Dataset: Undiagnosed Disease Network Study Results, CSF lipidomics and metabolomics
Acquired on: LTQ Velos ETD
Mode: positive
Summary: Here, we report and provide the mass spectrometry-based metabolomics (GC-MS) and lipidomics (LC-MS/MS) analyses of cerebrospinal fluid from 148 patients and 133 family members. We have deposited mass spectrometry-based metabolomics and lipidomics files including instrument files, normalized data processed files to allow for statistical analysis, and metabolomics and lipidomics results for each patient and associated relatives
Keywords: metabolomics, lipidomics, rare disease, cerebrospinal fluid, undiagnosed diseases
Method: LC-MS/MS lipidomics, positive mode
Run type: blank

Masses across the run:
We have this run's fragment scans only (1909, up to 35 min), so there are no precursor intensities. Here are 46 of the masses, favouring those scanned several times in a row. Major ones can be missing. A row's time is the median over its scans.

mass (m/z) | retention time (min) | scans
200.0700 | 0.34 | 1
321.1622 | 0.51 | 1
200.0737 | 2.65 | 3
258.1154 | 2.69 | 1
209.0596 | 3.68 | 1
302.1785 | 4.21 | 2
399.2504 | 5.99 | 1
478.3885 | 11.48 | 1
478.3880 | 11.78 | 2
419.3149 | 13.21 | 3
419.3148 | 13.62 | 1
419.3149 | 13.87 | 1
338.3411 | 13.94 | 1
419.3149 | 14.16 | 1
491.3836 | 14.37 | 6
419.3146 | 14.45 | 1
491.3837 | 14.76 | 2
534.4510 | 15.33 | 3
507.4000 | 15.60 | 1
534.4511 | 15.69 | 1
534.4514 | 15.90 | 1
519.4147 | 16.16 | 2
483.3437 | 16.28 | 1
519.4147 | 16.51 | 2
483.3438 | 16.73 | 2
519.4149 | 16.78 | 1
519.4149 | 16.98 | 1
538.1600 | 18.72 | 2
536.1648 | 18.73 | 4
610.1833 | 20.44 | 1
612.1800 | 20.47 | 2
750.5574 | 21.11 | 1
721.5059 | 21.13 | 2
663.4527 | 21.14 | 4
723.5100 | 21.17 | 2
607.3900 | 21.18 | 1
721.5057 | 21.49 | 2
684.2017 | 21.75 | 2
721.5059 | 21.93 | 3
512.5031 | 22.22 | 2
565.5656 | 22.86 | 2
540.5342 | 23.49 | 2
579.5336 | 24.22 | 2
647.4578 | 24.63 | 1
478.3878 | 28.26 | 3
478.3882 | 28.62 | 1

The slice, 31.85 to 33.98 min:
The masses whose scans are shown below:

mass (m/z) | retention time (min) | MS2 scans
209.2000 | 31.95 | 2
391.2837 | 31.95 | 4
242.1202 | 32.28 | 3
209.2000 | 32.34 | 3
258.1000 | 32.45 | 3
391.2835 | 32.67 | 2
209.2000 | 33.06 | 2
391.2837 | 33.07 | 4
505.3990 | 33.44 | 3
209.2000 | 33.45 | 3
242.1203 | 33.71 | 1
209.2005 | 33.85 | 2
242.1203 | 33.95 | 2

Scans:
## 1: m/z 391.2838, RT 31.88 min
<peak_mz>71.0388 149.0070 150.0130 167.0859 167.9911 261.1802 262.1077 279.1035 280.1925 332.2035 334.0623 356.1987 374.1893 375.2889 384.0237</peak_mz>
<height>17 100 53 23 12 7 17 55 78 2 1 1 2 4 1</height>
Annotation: Best ion formula, uncertain: C24H39O4+. A better scan would help confirm this. Some main peaks are unassigned, so the spectrum may be mixed.

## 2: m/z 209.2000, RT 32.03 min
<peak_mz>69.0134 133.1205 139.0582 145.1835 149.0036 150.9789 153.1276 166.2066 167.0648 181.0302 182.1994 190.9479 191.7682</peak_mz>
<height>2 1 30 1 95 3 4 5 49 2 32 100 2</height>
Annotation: Best ion formula, uncertain: C13H25N2+. A better scan would help confirm this. Some main peaks are unassigned, so the spectrum may be mixed.

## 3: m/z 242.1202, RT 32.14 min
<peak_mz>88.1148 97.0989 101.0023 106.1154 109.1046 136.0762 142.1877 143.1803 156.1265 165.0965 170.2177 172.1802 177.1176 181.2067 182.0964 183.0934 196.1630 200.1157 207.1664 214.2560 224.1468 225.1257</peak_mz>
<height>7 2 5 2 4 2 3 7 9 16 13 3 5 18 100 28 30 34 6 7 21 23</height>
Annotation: Best ion formula, uncertain: C12H20NO2S+. A better scan would help confirm this. Some main peaks are unassigned, so the spectrum may be mixed.

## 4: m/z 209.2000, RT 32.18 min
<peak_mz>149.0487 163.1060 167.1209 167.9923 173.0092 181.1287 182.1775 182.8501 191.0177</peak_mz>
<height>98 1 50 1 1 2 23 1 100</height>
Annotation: Best ion formula, uncertain: C13H25N2+. A better scan would help confirm this. Some main peaks are unassigned, so the spectrum may be mixed.

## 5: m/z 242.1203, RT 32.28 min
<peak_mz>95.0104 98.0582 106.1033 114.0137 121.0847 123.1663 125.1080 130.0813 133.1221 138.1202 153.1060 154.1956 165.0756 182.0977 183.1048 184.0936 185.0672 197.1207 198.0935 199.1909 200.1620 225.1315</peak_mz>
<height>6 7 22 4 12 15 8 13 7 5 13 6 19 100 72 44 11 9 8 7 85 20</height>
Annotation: Best ion formula, uncertain: C12H20NO2S+. A better scan would help confirm this. Some main peaks are unassigned, so the spectrum may be mixed.

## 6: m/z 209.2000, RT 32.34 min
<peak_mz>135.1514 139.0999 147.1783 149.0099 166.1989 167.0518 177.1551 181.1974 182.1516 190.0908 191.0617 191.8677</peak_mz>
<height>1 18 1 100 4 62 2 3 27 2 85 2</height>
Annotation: Best ion formula, uncertain: C13H25N2+. A better scan would help confirm this. Some main peaks are unassigned, so the spectrum may be mixed.

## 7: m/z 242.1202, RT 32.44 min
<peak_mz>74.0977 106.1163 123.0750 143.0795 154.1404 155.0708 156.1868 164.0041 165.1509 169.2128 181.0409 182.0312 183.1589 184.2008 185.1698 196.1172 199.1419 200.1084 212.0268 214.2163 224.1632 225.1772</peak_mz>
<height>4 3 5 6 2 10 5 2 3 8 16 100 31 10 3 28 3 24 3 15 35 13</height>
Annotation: Best ion formula, uncertain: C12H20NO2S+. A better scan would help confirm this. Some main peaks are unassigned, so the spectrum may be mixed.

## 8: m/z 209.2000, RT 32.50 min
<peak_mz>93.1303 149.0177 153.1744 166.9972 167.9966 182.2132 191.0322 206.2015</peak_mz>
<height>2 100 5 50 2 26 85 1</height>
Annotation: Best ion formula, uncertain: C13H25N2+. A better scan would help confirm this. Some main peaks are unassigned, so the spectrum may be mixed.

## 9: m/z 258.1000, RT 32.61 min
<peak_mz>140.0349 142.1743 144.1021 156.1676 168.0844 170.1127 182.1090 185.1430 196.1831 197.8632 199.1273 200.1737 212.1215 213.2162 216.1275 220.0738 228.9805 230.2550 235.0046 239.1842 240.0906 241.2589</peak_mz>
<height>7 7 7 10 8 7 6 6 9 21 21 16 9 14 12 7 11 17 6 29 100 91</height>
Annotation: Neutral losses: H2O to 240.0906. Low-mass fragments fit 140.0349 C6H6NO3+.

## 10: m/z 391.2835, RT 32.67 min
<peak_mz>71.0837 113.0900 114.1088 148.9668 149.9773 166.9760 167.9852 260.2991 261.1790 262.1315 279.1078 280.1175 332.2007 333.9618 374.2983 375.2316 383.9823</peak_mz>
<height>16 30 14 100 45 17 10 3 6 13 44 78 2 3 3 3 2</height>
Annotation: Best ion formula, uncertain: C24H39O4+. A better scan would help confirm this. Some main peaks are unassigned, so the spectrum may be mixed.

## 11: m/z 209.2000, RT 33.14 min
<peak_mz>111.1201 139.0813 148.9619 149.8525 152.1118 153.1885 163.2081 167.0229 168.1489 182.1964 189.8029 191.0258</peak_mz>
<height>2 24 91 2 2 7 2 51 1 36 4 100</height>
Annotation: Best ion formula, uncertain: C13H25N2+. A better scan would help confirm this. Some main peaks are unassigned, so the spectrum may be mixed.

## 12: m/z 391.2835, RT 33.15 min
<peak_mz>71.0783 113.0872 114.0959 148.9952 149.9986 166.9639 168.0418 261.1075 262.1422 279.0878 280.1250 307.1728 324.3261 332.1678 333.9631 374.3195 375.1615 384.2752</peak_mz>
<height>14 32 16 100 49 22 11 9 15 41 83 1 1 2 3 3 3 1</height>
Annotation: Best ion formula, uncertain: C24H39O4+. A better scan would help confirm this. Some main peaks are unassigned, so the spectrum may be mixed.

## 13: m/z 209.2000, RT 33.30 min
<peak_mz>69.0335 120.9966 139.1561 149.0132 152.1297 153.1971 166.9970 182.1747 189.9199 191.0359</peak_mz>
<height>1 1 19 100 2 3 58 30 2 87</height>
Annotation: Best ion formula, uncertain: C13H25N2+. A better scan would help confirm this. Some main peaks are unassigned, so the spectrum may be mixed.

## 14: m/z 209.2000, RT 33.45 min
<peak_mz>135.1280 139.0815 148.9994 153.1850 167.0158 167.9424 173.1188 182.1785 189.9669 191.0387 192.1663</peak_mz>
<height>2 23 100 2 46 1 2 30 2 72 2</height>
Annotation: Best ion formula, uncertain: C13H25N2+. A better scan would help confirm this. Some main peaks are unassigned, so the spectrum may be mixed.

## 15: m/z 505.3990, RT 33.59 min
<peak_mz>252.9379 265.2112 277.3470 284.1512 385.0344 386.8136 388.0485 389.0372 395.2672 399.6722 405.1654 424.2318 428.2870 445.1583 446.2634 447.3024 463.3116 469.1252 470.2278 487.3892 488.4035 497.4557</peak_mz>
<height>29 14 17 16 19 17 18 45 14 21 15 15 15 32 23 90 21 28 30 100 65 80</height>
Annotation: Best ion formula, uncertain: C30H53N2O4+.

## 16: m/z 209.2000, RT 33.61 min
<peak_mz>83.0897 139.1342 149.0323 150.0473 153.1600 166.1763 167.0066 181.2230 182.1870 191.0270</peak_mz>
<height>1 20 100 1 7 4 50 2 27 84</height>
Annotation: Best ion formula, uncertain: C13H25N2+. A better scan would help confirm this. Some main peaks are unassigned, so the spectrum may be mixed.

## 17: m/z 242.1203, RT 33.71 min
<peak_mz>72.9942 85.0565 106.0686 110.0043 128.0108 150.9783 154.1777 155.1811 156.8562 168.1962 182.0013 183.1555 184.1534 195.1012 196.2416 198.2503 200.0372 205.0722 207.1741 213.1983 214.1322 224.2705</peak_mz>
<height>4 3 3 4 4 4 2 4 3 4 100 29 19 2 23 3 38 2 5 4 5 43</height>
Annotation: Best ion formula, uncertain: C12H20NO2S+. A better scan would help confirm this. Some main peaks are unassigned, so the spectrum may be mixed.

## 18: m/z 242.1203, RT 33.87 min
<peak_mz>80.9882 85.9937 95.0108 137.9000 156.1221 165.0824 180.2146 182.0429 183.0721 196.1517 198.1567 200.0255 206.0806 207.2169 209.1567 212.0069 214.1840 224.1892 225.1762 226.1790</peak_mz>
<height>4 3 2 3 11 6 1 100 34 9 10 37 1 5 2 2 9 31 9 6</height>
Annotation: Best ion formula, uncertain: C12H20NO2S+. A better scan would help confirm this. Some main peaks are unassigned, so the spectrum may be mixed.

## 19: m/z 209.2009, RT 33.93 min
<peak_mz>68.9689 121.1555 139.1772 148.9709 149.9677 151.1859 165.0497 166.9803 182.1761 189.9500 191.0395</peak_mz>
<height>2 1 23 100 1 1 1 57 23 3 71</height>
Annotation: Reads as siloxane background ion. A better scan would help confirm this.

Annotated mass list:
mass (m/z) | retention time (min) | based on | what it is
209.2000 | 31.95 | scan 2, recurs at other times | tentatively C13H25N2+ (the spectrum may be mixed) (perhaps background, or a peak's tail)
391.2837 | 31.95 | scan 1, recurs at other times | tentatively C24H39O4+ (the spectrum may be mixed) (perhaps background, or a peak's tail)
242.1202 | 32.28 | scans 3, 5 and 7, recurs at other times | tentatively C12H20NO2S+ (the spectrum may be mixed) (perhaps background, or a peak's tail)
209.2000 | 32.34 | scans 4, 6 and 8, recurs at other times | tentatively C13H25N2+ (the spectrum may be mixed) (perhaps background, or a peak's tail)
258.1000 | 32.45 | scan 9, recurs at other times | not assigned (perhaps background, or a peak's tail)
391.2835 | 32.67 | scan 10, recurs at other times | tentatively C24H39O4+ (the spectrum may be mixed) (perhaps background, or a peak's tail)
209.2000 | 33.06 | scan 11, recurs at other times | tentatively C13H25N2+ (the spectrum may be mixed) (perhaps background, or a peak's tail)
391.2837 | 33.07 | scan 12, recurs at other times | tentatively C24H39O4+ (the spectrum may be mixed) (perhaps background, or a peak's tail)
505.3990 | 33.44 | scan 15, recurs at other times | tentatively C30H53N2O4+ (perhaps background, or a peak's tail)
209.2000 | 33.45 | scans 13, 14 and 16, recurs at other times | tentatively C13H25N2+ (the spectrum may be mixed) (perhaps background, or a peak's tail)
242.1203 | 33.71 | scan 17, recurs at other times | tentatively C12H20NO2S+ (the spectrum may be mixed) (perhaps background, or a peak's tail)
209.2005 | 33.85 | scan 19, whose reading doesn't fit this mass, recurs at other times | not assigned (perhaps background, or a peak's tail)
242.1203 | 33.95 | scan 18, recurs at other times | tentatively C12H20NO2S+ (the spectrum may be mixed) (perhaps background, or a peak's tail)